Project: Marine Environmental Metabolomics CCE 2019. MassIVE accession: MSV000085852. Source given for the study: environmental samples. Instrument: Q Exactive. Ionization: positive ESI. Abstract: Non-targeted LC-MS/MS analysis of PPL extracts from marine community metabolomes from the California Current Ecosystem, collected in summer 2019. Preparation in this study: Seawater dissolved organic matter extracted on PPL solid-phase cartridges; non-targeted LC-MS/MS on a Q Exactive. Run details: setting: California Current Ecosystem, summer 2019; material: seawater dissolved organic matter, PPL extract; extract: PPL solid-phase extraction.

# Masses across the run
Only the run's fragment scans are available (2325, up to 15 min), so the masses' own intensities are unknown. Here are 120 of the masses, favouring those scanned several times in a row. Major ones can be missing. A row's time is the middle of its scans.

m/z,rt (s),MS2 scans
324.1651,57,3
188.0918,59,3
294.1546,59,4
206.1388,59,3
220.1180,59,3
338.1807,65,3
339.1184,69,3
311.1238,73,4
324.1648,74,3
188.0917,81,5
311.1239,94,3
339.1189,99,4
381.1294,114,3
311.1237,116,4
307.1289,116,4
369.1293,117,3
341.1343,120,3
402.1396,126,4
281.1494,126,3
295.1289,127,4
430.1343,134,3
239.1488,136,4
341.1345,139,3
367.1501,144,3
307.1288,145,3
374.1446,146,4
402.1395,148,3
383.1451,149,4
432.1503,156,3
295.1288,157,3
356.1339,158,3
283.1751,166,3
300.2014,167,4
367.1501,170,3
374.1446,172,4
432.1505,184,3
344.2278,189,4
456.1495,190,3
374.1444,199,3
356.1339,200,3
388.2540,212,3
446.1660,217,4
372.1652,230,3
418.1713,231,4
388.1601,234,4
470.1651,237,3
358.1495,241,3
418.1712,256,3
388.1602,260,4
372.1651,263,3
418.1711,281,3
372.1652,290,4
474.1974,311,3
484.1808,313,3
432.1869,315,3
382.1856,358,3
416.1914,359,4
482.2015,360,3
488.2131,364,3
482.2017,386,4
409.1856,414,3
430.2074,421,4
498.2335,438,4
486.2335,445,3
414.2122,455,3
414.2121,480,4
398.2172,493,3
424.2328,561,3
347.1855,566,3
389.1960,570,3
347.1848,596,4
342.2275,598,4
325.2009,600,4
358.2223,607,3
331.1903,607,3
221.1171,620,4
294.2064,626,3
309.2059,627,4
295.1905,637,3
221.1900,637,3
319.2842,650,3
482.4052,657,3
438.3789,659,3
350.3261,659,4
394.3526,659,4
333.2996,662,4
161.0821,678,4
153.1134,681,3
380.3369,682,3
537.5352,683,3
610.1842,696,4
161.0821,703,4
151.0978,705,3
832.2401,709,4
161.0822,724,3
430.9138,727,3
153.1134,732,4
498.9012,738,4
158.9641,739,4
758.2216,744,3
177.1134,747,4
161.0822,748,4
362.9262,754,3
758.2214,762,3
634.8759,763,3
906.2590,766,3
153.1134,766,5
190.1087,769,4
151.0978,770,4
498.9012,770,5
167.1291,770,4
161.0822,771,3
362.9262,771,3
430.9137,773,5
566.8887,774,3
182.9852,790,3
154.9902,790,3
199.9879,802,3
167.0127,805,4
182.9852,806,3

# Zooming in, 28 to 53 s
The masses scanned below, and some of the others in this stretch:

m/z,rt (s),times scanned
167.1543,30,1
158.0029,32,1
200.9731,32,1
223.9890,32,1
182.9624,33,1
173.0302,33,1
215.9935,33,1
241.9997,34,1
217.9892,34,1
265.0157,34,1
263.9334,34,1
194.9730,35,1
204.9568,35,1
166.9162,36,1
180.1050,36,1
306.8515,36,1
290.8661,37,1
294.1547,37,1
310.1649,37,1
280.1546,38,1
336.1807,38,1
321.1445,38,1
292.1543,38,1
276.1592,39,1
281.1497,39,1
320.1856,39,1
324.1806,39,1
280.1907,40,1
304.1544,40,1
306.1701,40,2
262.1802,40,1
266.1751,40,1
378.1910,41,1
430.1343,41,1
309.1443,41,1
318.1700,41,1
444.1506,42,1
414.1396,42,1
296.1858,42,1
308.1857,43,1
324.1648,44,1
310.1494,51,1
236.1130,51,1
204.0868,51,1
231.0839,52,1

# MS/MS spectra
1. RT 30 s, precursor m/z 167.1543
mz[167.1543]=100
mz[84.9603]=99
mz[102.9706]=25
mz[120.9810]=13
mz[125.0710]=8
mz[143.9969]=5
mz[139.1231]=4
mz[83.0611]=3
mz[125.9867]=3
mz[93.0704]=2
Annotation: Best ion formula, uncertain: C10H19N2+. This spectrum alone may not be enough to confirm it. Much of the strong signal is not assigned to this ion.

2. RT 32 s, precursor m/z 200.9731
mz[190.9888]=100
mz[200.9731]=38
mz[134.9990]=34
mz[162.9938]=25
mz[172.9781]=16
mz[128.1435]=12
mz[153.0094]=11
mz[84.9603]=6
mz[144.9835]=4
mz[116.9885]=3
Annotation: Likely calcium adduct ion: CaC8H3NO3+. (p = 0.93)

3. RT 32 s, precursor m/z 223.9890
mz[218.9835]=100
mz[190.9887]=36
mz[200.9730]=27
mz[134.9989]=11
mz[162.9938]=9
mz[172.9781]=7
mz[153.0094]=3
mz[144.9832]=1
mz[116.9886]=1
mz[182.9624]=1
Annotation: Reads as metal adduct ion. (p = 0.58)

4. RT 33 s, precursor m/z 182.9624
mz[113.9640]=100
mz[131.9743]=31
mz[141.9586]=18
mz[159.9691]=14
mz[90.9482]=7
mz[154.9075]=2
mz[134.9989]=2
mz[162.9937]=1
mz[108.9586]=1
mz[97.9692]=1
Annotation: Reads as inorganic or metal-containing ion. (p = 0.80)

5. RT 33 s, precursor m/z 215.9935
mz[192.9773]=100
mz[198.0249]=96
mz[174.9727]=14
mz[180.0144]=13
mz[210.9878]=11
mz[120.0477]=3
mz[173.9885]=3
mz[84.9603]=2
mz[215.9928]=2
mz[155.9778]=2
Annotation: Reads as inorganic or metal-containing ion. A better scan would help confirm this. (p = 0.78)

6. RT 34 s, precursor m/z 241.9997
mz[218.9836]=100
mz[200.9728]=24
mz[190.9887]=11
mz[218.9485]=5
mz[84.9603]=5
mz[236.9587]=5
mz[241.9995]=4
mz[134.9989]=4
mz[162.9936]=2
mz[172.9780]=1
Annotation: Reads as inorganic or metal-containing ion. (p = 0.80)

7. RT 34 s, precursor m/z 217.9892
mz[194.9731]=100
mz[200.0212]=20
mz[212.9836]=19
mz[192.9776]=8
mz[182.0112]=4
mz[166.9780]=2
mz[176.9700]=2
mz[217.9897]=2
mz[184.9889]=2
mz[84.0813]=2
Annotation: Reads as inorganic or metal-containing ion. (p = 0.80)

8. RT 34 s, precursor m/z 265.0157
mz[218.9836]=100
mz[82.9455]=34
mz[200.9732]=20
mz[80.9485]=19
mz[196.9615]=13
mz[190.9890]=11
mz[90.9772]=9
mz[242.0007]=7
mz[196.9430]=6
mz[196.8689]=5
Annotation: Reads as metal adduct ion. (p = 0.66)

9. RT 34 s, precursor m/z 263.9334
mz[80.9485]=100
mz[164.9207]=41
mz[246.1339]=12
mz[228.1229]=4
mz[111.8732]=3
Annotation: Reads as inorganic or metal-containing ion. (p = 0.65)

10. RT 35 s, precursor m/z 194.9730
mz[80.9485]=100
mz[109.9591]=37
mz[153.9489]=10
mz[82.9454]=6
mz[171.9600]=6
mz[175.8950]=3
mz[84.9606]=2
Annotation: Reads as inorganic or metal-containing ion. (p = 0.80)

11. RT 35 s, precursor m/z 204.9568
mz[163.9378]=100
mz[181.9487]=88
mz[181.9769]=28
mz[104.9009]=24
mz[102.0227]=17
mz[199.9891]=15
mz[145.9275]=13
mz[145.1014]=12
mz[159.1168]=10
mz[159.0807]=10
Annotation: No confident match or formula.

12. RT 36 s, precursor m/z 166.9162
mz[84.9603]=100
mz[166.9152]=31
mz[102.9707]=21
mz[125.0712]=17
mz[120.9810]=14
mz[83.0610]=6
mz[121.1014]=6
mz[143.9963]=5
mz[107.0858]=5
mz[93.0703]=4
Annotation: Not annotated.

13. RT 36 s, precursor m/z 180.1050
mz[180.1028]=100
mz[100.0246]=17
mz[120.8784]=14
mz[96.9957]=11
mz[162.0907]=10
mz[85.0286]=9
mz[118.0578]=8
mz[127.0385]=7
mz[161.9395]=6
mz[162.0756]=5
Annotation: No confident match or formula.

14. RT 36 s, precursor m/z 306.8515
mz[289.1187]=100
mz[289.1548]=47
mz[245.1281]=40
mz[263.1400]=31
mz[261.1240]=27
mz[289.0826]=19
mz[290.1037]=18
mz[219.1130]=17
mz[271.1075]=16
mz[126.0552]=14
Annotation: Not annotated.

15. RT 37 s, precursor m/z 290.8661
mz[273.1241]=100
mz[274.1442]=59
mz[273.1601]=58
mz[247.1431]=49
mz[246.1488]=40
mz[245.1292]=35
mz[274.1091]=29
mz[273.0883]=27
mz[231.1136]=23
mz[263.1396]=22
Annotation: Not annotated.

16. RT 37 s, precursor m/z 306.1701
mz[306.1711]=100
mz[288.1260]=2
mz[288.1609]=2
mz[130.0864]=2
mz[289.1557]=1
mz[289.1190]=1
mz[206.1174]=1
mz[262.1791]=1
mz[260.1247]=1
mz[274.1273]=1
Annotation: Best ion formula, uncertain: C17H24NO4+. (p = 0.86).
Peaks:
- 306.1711 C17H24NO4+ precursor
- 288.1609 C17H22NO3+ (H2O lost)
- 206.1174 C12H16NO2+
- 130.0864 C6H12NO2+

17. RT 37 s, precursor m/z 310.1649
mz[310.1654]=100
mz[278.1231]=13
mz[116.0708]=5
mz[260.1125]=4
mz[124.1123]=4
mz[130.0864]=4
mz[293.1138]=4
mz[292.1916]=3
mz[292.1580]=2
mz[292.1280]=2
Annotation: Composition C16H24NO5+; not identified further. A better scan would help confirm this.

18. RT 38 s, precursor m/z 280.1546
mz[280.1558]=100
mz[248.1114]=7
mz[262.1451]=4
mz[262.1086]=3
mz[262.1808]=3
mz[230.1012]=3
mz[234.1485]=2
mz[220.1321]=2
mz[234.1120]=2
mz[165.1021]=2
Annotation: Best ion formula, uncertain: C15H22NO4+. A better scan would help confirm this.

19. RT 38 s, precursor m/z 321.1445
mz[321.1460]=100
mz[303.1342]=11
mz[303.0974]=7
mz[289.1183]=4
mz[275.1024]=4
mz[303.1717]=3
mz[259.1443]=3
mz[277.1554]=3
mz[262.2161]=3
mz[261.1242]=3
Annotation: Composition C16H21N2O5+; not identified further.

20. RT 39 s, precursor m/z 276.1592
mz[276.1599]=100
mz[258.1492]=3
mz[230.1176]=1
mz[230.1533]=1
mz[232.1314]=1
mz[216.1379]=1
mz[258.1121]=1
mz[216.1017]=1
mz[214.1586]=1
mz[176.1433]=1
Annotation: Composition C16H22NO3+; not identified further. A better scan would help confirm this. (p = 0.93).
Chance of each structure for C16H21NO3 [M+H]+:
- 0.22 Annotine, CC12CC34C5CCCN3CC=CC4(O)C1CC5OC2=O
- 0.10 Annotinine, CC1CC23C4CCCN2CC2OC2C13C1CC4OC1=O
- 0.04 O=C1CC2=C(CCCN3CCC4=CCC(O)CC423)CO1
- 0.64 other
Peaks:
- 276.1599 C16H22NO3+ precursor
- 258.1492 C16H20NO2+ (H2O lost)
- 230.1176 C14H16NO2+ (C2H6O lost)
- 176.1433 C12H18N+

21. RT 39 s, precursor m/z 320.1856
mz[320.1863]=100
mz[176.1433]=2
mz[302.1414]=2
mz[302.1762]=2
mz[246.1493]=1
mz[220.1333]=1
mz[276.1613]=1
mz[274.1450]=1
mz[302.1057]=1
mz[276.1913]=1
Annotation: Ion C18H26NO4+, likely [M+H]+ of C18H25NO4; structure open. (p = 0.86).
Chance of each structure for C18H25NO4 [M+H]+:
- 0.21 CC1=CC2(CCCCN3C(C4CC(C)C(=O)O4)CCC32)OC1=O
- 0.79 other
Peaks:
- 320.1863 C18H26NO4+ precursor
- 302.1762 C18H24NO3+ (H2O lost)
- 276.1613 C16H22NO3+ (C2H4O lost)
- 274.1450 C16H20NO3+ (C2H6O lost)
- 246.1493 C15H20NO2+ (C3H6O2 lost)
- 220.1333 C13H18NO2+
- 176.1433 C12H18N+

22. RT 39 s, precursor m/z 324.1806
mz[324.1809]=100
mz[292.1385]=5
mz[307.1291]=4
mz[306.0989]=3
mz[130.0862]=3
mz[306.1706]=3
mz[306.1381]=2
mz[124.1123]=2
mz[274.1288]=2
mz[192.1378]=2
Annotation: Composition C17H26NO5+; not identified further. Another ion of the same compound would help confirm this.

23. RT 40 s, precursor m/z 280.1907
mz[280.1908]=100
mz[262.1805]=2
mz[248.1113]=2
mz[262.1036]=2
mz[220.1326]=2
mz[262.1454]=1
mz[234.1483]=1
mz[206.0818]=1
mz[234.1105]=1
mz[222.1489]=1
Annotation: Composition C16H26NO3+; not identified further.

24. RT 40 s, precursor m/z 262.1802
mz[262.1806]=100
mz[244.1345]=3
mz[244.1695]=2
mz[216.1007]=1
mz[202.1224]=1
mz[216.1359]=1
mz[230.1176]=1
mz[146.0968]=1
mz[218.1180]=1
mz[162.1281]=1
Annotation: Composition C16H24NO2+; not identified further. (p = 0.99).
Peaks:
- 262.1806 C16H24NO2+ precursor
- 244.1695 C16H22NO+ (H2O lost)
- 218.1180 C13H16NO2+ (C3H8 lost)
- 202.1224 C13H16NO+ (C3H8O lost)
- 162.1281 C11H16N+
- 146.0968 C10H12N+

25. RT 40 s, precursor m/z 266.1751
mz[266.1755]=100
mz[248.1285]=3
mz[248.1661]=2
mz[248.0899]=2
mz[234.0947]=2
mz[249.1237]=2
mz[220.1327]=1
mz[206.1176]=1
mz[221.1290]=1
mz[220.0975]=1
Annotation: Best ion formula, uncertain: C15H24NO3+.

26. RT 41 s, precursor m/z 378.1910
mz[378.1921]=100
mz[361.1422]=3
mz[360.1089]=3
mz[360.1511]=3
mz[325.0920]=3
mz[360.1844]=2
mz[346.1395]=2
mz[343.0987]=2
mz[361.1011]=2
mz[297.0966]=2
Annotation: Best ion formula, uncertain: C20H28NO6+.

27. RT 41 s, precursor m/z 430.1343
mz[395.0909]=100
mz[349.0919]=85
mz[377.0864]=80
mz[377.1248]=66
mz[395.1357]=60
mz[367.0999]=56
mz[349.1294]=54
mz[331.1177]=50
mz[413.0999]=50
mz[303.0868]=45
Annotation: Ion C18H24NO11+, likely [M+NH4]+ of C18H20O11; structure open.

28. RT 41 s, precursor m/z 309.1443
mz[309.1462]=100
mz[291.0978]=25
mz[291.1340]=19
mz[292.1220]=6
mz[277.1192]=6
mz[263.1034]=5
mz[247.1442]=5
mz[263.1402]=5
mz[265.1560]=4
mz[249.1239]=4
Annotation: Composition C15H21N2O5+; not identified further. (p = 0.99).
Peaks:
- 309.1462 C15H21N2O5+ precursor
- 291.1340 C15H19N2O4+ (H2O lost)
- 277.1192 C14H17N2O4+ (CH4O lost)
- 265.1560 C14H21N2O3+ (CO2 lost)
- 263.1402 C14H19N2O3+ (CH2O2 lost)
- 263.1034 C13H15N2O4+ (C2H6O lost)
- 249.1239 C13H17N2O3+ (C2H4O2 lost)
- 247.1442 C14H19N2O2+ (CH2O3 lost)

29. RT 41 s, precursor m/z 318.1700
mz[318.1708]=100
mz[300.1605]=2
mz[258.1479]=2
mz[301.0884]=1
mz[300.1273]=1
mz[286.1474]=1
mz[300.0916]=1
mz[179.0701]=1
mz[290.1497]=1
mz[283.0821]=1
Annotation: Composition C18H24NO4+; not identified further.

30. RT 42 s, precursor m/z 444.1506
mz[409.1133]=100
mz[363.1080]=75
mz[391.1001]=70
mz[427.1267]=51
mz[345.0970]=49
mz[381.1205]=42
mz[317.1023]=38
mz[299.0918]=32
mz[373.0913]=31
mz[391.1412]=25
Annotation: Ion C19H26NO11+, likely [M+NH4]+ of C19H22O11; structure open.

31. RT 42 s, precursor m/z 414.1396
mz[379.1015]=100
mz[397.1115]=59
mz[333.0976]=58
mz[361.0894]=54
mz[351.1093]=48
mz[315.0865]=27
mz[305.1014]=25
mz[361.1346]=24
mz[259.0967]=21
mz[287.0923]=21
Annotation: Ion C18H24NO10+, likely [M+NH4]+ of C18H20O10; structure open.

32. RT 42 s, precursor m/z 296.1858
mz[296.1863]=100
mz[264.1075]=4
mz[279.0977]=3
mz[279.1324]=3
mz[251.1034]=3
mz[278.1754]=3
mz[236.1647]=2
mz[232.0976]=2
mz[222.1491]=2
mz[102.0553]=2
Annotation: Best ion formula, uncertain: C16H26NO4+. (p = 0.80).
Peaks:
- 296.1863 C16H26NO4+ precursor
- 278.1754 C16H24NO3+ (H2O lost)
- 236.1647 C14H22NO2+ (C2H4O2 lost)
- 222.1491 C13H20NO2+ (C3H6O2 lost)
- 102.0553 C4H8NO2+

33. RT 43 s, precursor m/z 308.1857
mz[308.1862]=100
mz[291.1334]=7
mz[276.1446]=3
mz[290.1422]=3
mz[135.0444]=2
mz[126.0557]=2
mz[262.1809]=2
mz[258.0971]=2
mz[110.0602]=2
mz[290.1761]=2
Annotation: Best ion formula, uncertain: C17H26NO4+. (p = 0.57).
Chance of each structure for C17H25NO4 [M+H]+:
- 0.15 9-Methylstreptimidone, CC=CC(C)=CC(C)C(=O)CC(O)CC1CC(=O)NC(=O)C1
- 0.03 CC12CCC(C(=O)N3CCCC(C(=O)O)C3)(CC1=O)C2(C)C
- 0.82 other
Peaks:
- 308.1862 C17H26NO4+ precursor
- 290.1761 C17H24NO3+ (H2O lost)
- 262.1809 C16H24NO2+ (CH2O2 lost)
- 135.0444 C8H7O2+
- 126.0557 C6H8NO2+
- 110.0602 C6H8NO+

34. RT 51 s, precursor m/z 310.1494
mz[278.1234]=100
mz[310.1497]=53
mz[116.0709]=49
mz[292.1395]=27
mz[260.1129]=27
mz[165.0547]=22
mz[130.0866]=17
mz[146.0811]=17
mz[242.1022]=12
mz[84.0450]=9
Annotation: Ion C12H24NO8+, likely [M+H]+ of C12H23NO8; structure open. (p = 1.00). Class: Organooxygen compounds.
Peaks:
- 310.1497 C12H24NO8+ precursor
- 292.1395 C12H22NO7+ (H2O lost)
- 260.1129 C11H18NO6+
- 165.0547 C9H9O3+
- 146.0811 C6H12NO3+
- 130.0866 C6H12NO2+
- 116.0709 C5H10NO2+
- 84.0450 C4H6NO+

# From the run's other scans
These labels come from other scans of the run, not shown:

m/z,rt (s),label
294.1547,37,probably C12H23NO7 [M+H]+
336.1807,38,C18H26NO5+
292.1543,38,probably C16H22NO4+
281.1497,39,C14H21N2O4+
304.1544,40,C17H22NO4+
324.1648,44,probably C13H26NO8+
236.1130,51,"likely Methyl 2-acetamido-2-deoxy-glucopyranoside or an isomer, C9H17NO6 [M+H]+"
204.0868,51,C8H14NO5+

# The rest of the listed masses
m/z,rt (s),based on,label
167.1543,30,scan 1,tentatively C10H19N2+ (the spectrum may be mixed)
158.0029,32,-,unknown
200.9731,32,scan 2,probably a calcium adduct ion
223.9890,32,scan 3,probably a metal adduct ion
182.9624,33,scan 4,probably an inorganic or metal-containing ion
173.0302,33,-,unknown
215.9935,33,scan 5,probably an inorganic or metal-containing ion
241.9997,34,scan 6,probably an inorganic or metal-containing ion
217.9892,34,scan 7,probably an inorganic or metal-containing ion
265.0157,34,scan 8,probably a metal adduct ion
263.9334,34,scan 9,probably an inorganic or metal-containing ion
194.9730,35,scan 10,probably an inorganic or metal-containing ion
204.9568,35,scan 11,unknown
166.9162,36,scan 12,unknown
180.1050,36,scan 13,unknown
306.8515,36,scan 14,unknown
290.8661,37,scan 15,unknown
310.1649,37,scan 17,probably C16H24NO5+
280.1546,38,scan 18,tentatively C15H22NO4+
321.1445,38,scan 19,probably C16H21N2O5+
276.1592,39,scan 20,probably C16H22NO3+
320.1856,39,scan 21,probably C18H25NO4 [M+H]+
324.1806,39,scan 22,probably C17H26NO5+
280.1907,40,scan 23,probably C16H26NO3+
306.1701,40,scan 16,tentatively C17H24NO4+
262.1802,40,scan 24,C16H24NO2+
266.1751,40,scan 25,tentatively C15H24NO3+
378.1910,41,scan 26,tentatively C20H28NO6+
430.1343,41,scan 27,probably C18H20O11 [M+NH4]+
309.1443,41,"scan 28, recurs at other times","C15H21N2O5+ (perhaps background, or a peak's tail)"
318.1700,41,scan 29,probably C18H24NO4+
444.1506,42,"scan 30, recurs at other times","probably C19H22O11 [M+NH4]+ (perhaps background, or a peak's tail)"
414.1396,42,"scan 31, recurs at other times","probably C18H20O10 [M+NH4]+ (perhaps background, or a peak's tail)"
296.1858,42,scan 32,tentatively C16H26NO4+
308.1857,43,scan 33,tentatively C17H26NO4+
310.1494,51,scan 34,probably C12H23NO8 [M+H]+
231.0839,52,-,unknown